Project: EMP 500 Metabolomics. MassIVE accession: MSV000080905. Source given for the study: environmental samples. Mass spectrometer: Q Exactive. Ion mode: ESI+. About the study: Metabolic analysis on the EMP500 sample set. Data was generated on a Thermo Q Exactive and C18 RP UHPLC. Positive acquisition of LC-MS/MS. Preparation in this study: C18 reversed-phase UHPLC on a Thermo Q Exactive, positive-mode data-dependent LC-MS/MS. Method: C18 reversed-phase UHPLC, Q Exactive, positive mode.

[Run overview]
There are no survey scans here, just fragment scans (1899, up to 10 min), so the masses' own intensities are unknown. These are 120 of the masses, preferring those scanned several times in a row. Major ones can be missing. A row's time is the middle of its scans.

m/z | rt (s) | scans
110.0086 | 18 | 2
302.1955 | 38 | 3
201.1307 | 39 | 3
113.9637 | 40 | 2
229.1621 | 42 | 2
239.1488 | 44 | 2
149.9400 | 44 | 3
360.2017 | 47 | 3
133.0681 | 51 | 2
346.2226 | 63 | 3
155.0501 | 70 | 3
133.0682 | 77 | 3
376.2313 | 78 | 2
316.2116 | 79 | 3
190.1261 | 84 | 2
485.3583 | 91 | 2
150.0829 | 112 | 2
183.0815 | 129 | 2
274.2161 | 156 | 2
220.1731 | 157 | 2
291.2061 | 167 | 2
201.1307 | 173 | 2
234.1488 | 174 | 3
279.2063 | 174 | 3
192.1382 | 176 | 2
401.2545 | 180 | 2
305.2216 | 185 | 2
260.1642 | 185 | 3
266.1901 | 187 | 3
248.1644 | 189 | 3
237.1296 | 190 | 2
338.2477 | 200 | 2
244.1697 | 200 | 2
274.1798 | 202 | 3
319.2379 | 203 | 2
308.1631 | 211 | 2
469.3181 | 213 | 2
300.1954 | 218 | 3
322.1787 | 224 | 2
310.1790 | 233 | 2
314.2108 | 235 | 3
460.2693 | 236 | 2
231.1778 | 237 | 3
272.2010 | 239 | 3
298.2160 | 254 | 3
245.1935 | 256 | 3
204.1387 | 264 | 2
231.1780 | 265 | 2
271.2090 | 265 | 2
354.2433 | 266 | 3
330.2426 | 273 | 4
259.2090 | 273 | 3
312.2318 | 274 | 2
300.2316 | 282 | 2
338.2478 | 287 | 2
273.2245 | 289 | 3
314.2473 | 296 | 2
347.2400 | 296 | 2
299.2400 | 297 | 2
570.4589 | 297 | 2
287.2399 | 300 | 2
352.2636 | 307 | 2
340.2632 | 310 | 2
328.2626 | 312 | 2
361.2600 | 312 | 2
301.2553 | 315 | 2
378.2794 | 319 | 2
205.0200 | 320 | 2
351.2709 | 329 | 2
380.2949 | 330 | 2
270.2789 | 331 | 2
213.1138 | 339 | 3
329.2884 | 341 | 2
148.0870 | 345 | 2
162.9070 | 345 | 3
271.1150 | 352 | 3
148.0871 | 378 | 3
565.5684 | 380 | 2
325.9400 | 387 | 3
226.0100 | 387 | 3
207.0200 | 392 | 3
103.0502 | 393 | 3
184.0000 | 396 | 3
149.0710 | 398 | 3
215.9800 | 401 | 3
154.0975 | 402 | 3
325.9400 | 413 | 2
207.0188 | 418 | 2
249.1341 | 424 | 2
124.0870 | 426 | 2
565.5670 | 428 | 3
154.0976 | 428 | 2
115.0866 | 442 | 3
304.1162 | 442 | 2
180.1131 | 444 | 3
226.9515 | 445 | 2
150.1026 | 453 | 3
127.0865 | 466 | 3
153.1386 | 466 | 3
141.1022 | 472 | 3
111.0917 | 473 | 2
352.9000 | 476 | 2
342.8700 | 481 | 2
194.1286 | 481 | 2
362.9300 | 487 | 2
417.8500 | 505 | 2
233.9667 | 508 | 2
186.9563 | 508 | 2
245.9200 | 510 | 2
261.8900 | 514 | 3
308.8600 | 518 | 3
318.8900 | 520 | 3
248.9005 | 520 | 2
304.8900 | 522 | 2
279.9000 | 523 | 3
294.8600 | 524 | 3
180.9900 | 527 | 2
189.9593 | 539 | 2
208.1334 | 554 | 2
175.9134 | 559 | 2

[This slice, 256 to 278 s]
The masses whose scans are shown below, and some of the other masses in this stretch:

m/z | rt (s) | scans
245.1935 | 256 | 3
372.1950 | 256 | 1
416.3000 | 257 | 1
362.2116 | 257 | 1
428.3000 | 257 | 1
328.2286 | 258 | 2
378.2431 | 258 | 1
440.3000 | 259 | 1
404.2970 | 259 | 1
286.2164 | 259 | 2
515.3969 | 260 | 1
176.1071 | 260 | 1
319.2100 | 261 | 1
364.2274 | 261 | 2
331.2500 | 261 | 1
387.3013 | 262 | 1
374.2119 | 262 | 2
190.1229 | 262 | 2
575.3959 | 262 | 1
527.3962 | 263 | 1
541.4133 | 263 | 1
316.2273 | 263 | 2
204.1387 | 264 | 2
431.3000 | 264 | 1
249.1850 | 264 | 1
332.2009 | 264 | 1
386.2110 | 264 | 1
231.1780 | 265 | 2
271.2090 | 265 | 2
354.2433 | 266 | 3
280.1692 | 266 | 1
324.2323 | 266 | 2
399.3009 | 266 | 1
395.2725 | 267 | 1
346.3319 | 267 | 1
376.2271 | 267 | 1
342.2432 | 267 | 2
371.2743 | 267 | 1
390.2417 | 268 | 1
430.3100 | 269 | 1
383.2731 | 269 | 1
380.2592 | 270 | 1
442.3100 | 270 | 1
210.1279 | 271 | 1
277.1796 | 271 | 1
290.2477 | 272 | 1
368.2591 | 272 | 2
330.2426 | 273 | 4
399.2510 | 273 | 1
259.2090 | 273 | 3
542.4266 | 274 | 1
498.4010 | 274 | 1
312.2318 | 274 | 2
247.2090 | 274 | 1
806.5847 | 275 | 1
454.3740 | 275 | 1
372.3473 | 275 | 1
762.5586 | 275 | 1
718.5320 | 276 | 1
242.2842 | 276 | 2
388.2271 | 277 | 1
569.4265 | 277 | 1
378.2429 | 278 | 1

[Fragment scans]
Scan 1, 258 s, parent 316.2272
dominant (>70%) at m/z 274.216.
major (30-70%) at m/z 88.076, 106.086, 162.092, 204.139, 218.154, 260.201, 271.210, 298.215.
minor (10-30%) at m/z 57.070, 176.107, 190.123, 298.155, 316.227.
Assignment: Composition C20H30NO2+; not identified further.
Peak assignments: m/z 57.070 C4H9+; m/z 162.092 C10H12NO+; m/z 176.107 C11H14NO+; m/z 190.123 C12H16NO+; m/z 204.139 C13H18NO+; m/z 218.154 C14H20NO+ loss of C6H10O; m/z 260.201 C17H26NO+ loss of C3H4O; m/z 274.216 C18H28NO+ loss of C2H2O; m/z 298.215 C20H28NO+ loss of H2O; m/z 316.227 precursor

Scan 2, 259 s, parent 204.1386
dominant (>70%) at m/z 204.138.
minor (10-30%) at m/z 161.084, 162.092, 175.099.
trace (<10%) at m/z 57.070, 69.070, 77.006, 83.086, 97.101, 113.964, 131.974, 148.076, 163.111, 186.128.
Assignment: Composition C13H18NO+; not identified further.
Peak assignments: m/z 57.070 C4H9+; m/z 69.070 C5H9+; m/z 83.086 C6H11+; m/z 97.101 C7H13+; m/z 148.076 C9H10NO+ loss of C4H8; m/z 161.084 C10H11NO+•; m/z 162.092 C10H12NO+ loss of C3H6; m/z 163.111 C11H15O+ loss of C2H3N; m/z 175.099 C11H13NO+•; m/z 186.128 C13H16N+ loss of H2O; m/z 204.138 precursor

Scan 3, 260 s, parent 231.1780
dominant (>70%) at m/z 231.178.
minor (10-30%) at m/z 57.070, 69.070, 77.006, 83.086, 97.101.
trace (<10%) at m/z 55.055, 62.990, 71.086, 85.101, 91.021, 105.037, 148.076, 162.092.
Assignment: C13H27OS+; most likely C13H26OS as [M+H]+. No structure assigned.
Peak assignments: m/z 55.055 C4H7+; m/z 57.070 C4H9+; m/z 62.990 CH3OS+; m/z 69.070 C5H9+; m/z 71.086 C5H11+; m/z 77.006 C2H5OS+; m/z 83.086 C6H11+; m/z 85.101 C6H13+; m/z 91.021 C3H7OS+; m/z 97.101 C7H13+; m/z 105.037 C4H9OS+; m/z 231.178 precursor
Chance of each structure for C13H26OS [M+H]+: 1-sulfinyltridecane, CCCCCCCCCCCCC=S=O: 10%; not listed: 90%

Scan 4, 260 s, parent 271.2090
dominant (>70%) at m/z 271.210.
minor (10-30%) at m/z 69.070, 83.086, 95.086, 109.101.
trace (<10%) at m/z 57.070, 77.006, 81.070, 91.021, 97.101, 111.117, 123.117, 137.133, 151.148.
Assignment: Composition C16H31OS+; not identified further.
Peak assignments: m/z 57.070 C4H9+; m/z 69.070 C5H9+; m/z 77.006 C2H5OS+; m/z 81.070 C6H9+; m/z 83.086 C6H11+; m/z 91.021 C3H7OS+; m/z 95.086 C7H11+; m/z 97.101 C7H13+; m/z 109.101 C8H13+; m/z 111.117 C8H15+; m/z 123.117 C9H15+; m/z 137.133 C10H17+; m/z 151.148 C11H19+; m/z 271.210 precursor

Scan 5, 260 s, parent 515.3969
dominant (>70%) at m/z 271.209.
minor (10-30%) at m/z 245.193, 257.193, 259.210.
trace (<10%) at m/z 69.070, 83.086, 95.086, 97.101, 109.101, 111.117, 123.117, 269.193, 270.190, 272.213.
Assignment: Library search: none. Formula: undetermined. Low-mass fragments fit 97.101 C7H13+, 95.086 C7H11+, 83.086 C6H11+, 69.070 C5H9+.

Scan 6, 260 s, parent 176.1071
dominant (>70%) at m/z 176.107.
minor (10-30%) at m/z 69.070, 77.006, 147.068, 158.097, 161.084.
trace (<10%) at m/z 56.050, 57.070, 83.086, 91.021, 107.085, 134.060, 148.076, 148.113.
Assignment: Composition C11H14NO+; not identified further.
Peak assignments: m/z 56.050 C3H6N+; m/z 57.070 C4H9+; m/z 69.070 C5H9+; m/z 83.086 C6H11+ loss of C5H3NO; m/z 107.085 C8H11+ loss of C3H3NO; m/z 134.060 C8H8NO+ loss of C3H6; m/z 147.068 C9H9NO+•; m/z 148.076 C9H10NO+ loss of C2H4; m/z 148.113 C10H14N+ loss of CO; m/z 158.097 C11H12N+ loss of H2O; m/z 161.084 C10H11NO+•; m/z 176.107 precursor

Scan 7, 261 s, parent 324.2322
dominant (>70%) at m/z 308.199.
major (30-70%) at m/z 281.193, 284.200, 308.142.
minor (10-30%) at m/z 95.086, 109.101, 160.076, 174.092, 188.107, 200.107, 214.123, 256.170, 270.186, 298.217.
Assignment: Composition C22H30NO+; not identified further. A better scan would help confirm this.
Peak assignments: m/z 95.086 C7H11+; m/z 109.101 C8H13+; m/z 160.076 C10H10NO+; m/z 174.092 C11H12NO+; m/z 188.107 C12H14NO+; m/z 200.107 C13H14NO+; m/z 214.123 C14H16NO+; m/z 256.170 C17H22NO+ loss of C5H8; m/z 270.186 C18H24NO+ loss of C4H6; m/z 284.200 C19H26NO+ loss of C3H4; m/z 298.217 C20H28NO+ loss of C2H2; m/z 308.199 C21H26NO+ loss of CH4

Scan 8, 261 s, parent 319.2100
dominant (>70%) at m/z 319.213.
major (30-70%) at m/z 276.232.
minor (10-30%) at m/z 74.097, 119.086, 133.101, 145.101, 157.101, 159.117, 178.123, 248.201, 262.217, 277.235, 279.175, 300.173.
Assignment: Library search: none. Formula: undetermined. Low-mass fragments fit 159.117 C12H15+, 157.101 C12H13+, 145.101 C11H13+, 133.101 C10H13+, 119.086 C9H11+, 74.097 C4H12N+.

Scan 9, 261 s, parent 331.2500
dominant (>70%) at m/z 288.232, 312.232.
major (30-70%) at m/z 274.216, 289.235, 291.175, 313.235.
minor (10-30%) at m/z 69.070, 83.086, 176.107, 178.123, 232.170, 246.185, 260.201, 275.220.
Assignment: Tentative composition C18H35O5+. A better scan would help confirm this.

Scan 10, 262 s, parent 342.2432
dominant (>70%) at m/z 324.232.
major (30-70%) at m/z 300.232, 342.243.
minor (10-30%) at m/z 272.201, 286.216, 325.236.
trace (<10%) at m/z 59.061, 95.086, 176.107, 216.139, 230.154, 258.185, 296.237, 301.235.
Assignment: Composition C22H32NO2+; not identified further.
Peak assignments: m/z 95.086 C7H11+; m/z 176.107 C11H14NO+; m/z 216.139 C14H18NO+; m/z 230.154 C15H20NO+; m/z 258.185 C17H24NO+ loss of C5H8O; m/z 272.201 C18H26NO+ loss of C4H6O; m/z 286.216 C19H28NO+ loss of C3H4O; m/z 296.237 C21H30N+ loss of CH2O2; m/z 300.232 C20H30NO+ loss of C2H2O; m/z 324.232 C22H30NO+ loss of H2O; m/z 342.243 precursor

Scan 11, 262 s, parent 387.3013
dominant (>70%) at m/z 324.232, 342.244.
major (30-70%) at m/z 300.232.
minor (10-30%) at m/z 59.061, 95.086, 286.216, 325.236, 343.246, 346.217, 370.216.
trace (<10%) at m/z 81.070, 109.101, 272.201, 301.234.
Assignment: C24H39N2O2+; most likely C24H38N2O2 as [M+H]+. No structure assigned. Likely class: Steroids and steroid derivatives.
Peak assignments: m/z 59.061 C2H7N2+; m/z 81.070 C6H9+; m/z 95.086 C7H11+; m/z 109.101 C8H13+; m/z 272.201 C18H26NO+; m/z 286.216 C19H28NO+; m/z 300.232 C20H30NO+ loss of C4H9NO; m/z 324.232 C22H30NO+; m/z 342.244 C22H32NO2+ loss of C2H7N
Chance of each structure for C24H38N2O2 [M+H]+: hookerianamide H, CC(C1CCC2C3CCC4C(=O)C(NC=O)=CCC4(C)C3CCC21C)N(C)C: 38%; not listed: 62%

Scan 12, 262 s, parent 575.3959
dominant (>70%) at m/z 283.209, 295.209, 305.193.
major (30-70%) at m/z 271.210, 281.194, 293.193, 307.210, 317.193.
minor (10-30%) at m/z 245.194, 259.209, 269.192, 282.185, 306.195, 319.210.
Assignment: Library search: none. Formula: undetermined.

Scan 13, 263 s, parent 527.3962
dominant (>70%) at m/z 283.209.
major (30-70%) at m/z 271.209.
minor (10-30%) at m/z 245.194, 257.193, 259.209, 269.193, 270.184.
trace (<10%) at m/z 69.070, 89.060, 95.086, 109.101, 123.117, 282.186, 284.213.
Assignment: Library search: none. Formula: undetermined. Low-mass fragments fit 123.117 C9H15+, 109.101 C8H13+, 95.086 C7H11+, 89.060 C4H9O2+, 69.070 C5H9+.

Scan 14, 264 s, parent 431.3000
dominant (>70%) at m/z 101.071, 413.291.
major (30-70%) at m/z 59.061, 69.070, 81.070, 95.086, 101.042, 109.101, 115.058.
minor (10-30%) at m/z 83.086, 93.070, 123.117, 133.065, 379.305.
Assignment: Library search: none. Ranked ion formulas (unconfirmed): C24H39N4O3+, score 0.10. Mass differences fit H2O to 413.291. Low-mass fragments fit 123.117 C9H15+, 109.101 C8H13+, 101.071 C4H9N2O+, 95.086 C7H11+, 93.070 C7H9+, 83.086 C6H11+, 81.070 C6H9+, 69.070 C5H9+, 59.061 C2H7N2+.

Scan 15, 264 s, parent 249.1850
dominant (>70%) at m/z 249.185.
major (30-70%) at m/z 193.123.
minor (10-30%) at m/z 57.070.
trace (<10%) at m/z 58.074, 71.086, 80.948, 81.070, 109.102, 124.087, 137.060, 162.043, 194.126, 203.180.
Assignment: Composition C16H25O2+; not identified further.
Peak assignments: m/z 57.070 C4H9+; m/z 137.060 C8H9O2+; m/z 193.123 C12H17O2+ loss of C4H8; m/z 249.185 precursor

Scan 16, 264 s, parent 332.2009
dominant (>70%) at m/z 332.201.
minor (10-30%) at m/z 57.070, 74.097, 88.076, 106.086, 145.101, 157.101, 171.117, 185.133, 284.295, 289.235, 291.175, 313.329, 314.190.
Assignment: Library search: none. Ranked ion formulas (unconfirmed): C23H26NO+, score 0.69. The first would be C23H25NO as [M+H]+. If C23H26NO+: fragments: 314.190 C23H24N+, 291.175 C21H23O+, 185.133 C14H17+, 171.117 C13H15+, 157.101 C12H13+, 145.101 C11H13+, 88.076 C4H10NO+, 74.097 C4H12N+, 57.070 C4H9+. Mass differences fit H2O to 314.190.

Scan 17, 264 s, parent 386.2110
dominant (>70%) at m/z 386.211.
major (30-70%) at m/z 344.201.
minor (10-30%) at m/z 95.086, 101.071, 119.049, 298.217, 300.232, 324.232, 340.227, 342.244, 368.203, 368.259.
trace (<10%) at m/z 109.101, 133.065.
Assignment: Tentative composition C24H29NNaO2+. Another ion of the same compound would help confirm this.
Peak assignments: m/z 95.086 C7H11+; m/z 109.101 C8H13+; m/z 119.049 C8H7O+; m/z 133.065 C9H9O+; m/z 386.211 precursor

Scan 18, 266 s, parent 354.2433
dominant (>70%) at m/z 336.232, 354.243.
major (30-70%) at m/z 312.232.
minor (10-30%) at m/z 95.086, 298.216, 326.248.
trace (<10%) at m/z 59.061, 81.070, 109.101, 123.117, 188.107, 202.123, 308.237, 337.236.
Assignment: Composition C23H32NO2+; not identified further.
Peak assignments: m/z 81.070 C6H9+; m/z 95.086 C7H11+; m/z 109.101 C8H13+; m/z 123.117 C9H15+; m/z 188.107 C12H14NO+; m/z 202.123 C13H16NO+; m/z 298.216 C20H28NO+ loss of C3H4O; m/z 308.237 C22H30N+ loss of CH2O2; m/z 312.232 C21H30NO+ loss of C2H2O; m/z 326.248 C22H32NO+ loss of CO; m/z 336.232 C23H30NO+ loss of H2O; m/z 354.243 precursor

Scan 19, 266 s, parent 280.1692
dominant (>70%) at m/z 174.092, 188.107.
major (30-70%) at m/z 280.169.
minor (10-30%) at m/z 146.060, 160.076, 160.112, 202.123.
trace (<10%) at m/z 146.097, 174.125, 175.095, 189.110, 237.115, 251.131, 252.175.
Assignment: C19H22NO+; most likely C19H21NO as [M+H]+. No structure assigned.
Peak assignments: m/z 146.060 C9H8NO+; m/z 146.097 C10H12N+; m/z 160.076 C10H10NO+; m/z 160.112 C11H14N+; m/z 174.092 C11H12NO+; m/z 188.107 C12H14NO+ loss of C7H8; m/z 202.123 C13H16NO+ loss of C6H6; m/z 252.175 C18H22N+ loss of CO; m/z 280.169 precursor

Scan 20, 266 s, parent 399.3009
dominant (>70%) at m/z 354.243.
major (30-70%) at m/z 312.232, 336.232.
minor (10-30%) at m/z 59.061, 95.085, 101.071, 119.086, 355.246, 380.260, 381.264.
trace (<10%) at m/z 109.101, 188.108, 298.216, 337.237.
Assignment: C25H39N2O2+; most likely C25H38N2O2 as [M+H]+. No structure assigned.
Peak assignments: m/z 59.061 C2H7N2+; m/z 95.085 C7H11+; m/z 101.071 C4H9N2O+; m/z 109.101 C8H13+; m/z 119.086 C9H11+; m/z 188.108 C12H14NO+; m/z 298.216 C20H28NO+; m/z 312.232 C21H30NO+ loss of C4H9NO; m/z 336.232 C23H30NO+; m/z 354.243 C23H32NO2+ loss of C2H7N; m/z 381.264 C25H35NO2+•

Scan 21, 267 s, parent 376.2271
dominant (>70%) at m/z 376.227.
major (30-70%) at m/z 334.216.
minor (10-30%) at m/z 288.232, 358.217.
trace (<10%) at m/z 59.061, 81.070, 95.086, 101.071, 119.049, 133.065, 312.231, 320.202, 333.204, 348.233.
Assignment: Composition C25H30NO2+; not identified further.
Peak assignments: m/z 81.070 C6H9+; m/z 95.086 C7H11+; m/z 119.049 C8H7O+; m/z 133.065 C9H9O+; m/z 320.202 C22H26NO+ loss of C3H4O; m/z 334.216 C23H28NO+ loss of C2H2O; m/z 348.233 C24H30NO+ loss of CO; m/z 358.217 C25H28NO+ loss of H2O; m/z 376.227 precursor

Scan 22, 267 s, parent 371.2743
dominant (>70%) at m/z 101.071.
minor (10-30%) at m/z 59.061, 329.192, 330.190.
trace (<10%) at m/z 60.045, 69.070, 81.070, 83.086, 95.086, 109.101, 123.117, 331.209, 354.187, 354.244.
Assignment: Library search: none. Ranked ion formulas (unconfirmed): C20H39N2O2S+, score 0.12. Low-mass fragments fit 109.101 C8H13+, 101.071 C4H9N2O+, 60.045 C2H6NO+, 59.061 C2H7N2+.

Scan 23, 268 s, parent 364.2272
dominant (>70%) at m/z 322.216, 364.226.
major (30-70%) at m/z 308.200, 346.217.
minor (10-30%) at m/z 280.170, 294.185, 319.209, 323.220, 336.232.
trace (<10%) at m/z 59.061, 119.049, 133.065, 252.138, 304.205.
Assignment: Composition C24H30NO2+; not identified further.
Peak assignments: m/z 119.049 C8H7O+; m/z 133.065 C9H9O+; m/z 252.138 C17H18NO+; m/z 280.170 C19H22NO+ loss of C5H8O; m/z 294.185 C20H24NO+ loss of C4H6O; m/z 304.205 C22H26N+ loss of C2H4O2; m/z 308.200 C21H26NO+ loss of C3H4O; m/z 322.216 C22H28NO+ loss of C2H2O; m/z 336.232 C23H30NO+ loss of CO; m/z 346.217 C24H28NO+ loss of H2O; m/z 364.226 precursor

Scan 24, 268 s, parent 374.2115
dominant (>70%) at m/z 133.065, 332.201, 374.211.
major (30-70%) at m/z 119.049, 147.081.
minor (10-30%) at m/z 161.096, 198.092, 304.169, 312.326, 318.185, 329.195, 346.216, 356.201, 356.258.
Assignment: Tentative composition C25H28NO2+.
Peak assignments: m/z 119.049 C8H7O+; m/z 133.065 C9H9O+; m/z 147.081 C10H11O+; m/z 161.096 C11H13O+; m/z 198.092 C13H12NO+; m/z 304.169 C21H22NO+ loss of C4H6O; m/z 318.185 C22H24NO+ loss of C3H4O; m/z 332.201 C23H26NO+ loss of C2H2O; m/z 346.216 C24H28NO+ loss of CO; m/z 356.201 C25H26NO+ loss of H2O; m/z 374.211 precursor

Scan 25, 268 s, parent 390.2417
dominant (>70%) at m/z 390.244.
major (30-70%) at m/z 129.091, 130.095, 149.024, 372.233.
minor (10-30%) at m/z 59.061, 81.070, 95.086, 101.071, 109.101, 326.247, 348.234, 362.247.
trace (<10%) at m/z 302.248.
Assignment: Tentative composition C24H33NNaO2+. Another ion of the same compound would help confirm this.
Peak assignments: m/z 81.070 C6H9+; m/z 95.086 C7H11+; m/z 109.101 C8H13+; m/z 129.091 C7H13O2+; m/z 348.234 C24H30NO+; m/z 362.247 C23H33NNaO+ loss of CO; m/z 372.233 C24H31NNaO+ loss of H2O; m/z 390.244 precursor

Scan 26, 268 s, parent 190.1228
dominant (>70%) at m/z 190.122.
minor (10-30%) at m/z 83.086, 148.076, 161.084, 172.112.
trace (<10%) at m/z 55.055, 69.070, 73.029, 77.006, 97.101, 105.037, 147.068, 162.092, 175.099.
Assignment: Composition C12H16NO+; not identified further.
Peak assignments: m/z 55.055 C4H7+; m/z 69.070 C5H9+; m/z 83.086 C6H11+; m/z 97.101 C7H13+ loss of C5H3NO; m/z 147.068 C9H9NO+•; m/z 148.076 C9H10NO+ loss of C3H6; m/z 161.084 C10H11NO+•; m/z 162.092 C10H12NO+ loss of C2H4; m/z 172.112 C12H14N+ loss of H2O; m/z 175.099 C11H13NO+•; m/z 190.122 precursor

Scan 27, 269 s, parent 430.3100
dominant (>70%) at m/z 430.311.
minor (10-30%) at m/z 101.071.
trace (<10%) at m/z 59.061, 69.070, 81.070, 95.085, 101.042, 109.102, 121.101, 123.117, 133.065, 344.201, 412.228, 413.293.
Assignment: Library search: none. Ranked ion formulas (unconfirmed): C22H44N3O3S+, score 0.10. Low-mass fragments fit 123.117 C9H15+, 121.101 C9H13+, 109.102 C8H13+, 101.071 C4H9N2O+, 95.085 C7H11+, 81.070 C6H9+, 69.070 C5H9+, 59.061 C2H7N2+.

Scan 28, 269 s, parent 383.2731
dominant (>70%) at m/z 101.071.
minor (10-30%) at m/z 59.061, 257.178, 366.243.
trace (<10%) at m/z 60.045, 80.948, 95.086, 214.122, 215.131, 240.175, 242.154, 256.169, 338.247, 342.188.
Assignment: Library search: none. Ranked ion formulas (unconfirmed): C21H39N2O2S+, score 0.24. Low-mass fragments fit 101.071 C4H9N2O+, 95.086 C7H11+, 60.045 C2H6NO+, 59.061 C2H7N2+.

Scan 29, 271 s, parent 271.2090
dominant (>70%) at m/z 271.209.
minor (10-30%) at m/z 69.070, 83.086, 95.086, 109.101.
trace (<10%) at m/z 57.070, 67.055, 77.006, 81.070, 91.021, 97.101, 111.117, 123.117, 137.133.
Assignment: Composition C16H31OS+; not identified further.
Peak assignments: m/z 57.070 C4H9+; m/z 67.055 C5H7+; m/z 69.070 C5H9+; m/z 77.006 C2H5OS+; m/z 81.070 C6H9+; m/z 83.086 C6H11+; m/z 91.021 C3H7OS+; m/z 95.086 C7H11+; m/z 97.101 C7H13+; m/z 109.101 C8H13+; m/z 111.117 C8H15+; m/z 123.117 C9H15+; m/z 137.133 C10H17+; m/z 271.209 precursor

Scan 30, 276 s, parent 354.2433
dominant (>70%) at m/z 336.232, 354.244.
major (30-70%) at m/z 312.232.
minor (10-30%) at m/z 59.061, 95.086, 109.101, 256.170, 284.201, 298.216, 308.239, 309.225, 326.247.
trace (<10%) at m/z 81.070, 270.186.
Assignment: Composition C23H32NO2+; not identified further.
Peak assignments: m/z 81.070 C6H9+; m/z 95.086 C7H11+; m/z 109.101 C8H13+; m/z 256.170 C17H22NO+ loss of C6H10O; m/z 270.186 C18H24NO+ loss of C5H8O; m/z 284.201 C19H26NO+ loss of C4H6O; m/z 298.216 C20H28NO+ loss of C3H4O; m/z 308.239 C22H30N+ loss of CH2O2; m/z 312.232 C21H30NO+ loss of C2H2O; m/z 326.247 C22H32NO+ loss of CO; m/z 336.232 C23H30NO+ loss of H2O; m/z 354.244 precursor

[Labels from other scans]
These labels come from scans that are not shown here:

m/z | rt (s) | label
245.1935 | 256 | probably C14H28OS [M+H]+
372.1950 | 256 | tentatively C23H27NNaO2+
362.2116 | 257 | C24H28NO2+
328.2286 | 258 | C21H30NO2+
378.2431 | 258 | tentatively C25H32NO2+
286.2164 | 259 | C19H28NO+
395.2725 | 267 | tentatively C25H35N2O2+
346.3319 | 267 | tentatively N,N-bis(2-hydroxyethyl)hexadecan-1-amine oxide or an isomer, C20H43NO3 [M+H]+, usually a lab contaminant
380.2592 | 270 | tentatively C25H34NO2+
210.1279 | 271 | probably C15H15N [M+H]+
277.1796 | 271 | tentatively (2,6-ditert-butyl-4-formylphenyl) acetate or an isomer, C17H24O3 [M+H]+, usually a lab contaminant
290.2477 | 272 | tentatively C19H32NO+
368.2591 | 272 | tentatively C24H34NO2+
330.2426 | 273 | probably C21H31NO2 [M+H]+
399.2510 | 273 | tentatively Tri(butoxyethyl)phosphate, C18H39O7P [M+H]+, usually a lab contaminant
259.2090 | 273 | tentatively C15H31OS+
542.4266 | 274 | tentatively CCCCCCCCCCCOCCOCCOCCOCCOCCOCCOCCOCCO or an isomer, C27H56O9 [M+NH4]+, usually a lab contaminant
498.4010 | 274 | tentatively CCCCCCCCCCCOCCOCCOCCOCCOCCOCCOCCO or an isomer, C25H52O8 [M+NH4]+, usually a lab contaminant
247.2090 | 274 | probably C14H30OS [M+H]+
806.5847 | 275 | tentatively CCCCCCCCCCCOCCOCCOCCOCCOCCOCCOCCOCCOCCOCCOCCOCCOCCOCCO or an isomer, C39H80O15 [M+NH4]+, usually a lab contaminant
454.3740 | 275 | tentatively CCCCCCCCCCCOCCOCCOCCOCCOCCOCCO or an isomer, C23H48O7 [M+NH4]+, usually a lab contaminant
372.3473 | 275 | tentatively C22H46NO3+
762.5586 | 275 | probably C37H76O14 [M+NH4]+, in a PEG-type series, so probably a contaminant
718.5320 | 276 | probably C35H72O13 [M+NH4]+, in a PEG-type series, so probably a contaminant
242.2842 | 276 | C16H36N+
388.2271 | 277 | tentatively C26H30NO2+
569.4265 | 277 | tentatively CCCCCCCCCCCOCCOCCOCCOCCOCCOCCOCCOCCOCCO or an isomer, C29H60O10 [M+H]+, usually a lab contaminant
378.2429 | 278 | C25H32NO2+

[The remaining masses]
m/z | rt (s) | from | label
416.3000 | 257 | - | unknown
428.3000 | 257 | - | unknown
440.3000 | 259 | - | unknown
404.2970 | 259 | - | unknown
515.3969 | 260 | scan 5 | unknown
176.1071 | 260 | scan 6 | C11H14NO+
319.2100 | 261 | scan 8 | unknown
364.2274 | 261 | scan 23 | C24H30NO2+
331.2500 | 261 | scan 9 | tentatively C18H35O5+
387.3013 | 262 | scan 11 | probably C24H38N2O2 [M+H]+
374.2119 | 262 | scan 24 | tentatively C25H28NO2+
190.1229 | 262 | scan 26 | C12H16NO+
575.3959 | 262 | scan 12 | unknown
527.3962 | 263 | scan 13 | unknown
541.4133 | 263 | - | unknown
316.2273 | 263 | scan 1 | C20H30NO2+
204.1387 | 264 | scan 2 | C13H18NO+
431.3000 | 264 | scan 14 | unknown
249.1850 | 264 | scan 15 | C16H25O2+
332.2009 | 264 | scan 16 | unknown
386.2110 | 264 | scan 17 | tentatively C24H29NNaO2+
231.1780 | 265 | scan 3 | probably C13H26OS [M+H]+
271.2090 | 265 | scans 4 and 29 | C16H31OS+
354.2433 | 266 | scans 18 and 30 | C23H32NO2+
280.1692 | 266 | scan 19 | probably C19H21NO [M+H]+
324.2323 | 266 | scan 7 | probably C22H30NO+
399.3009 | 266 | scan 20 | probably C25H38N2O2 [M+H]+
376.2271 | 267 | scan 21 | C25H30NO2+
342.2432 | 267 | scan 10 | C22H32NO2+
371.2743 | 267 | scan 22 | unknown
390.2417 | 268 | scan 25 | tentatively C24H33NNaO2+
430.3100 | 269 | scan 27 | unknown
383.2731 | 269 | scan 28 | unknown
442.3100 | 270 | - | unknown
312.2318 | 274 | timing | probably [M+H-H2O]+ of the molecule that gives 330.2426 (C21H31NO2)

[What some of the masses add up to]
- At 273 s, 2 masses probably come from one molecule, C21H31NO2: 330.2426 [M+H]+ and 312.2318 [M+H-H2O]+.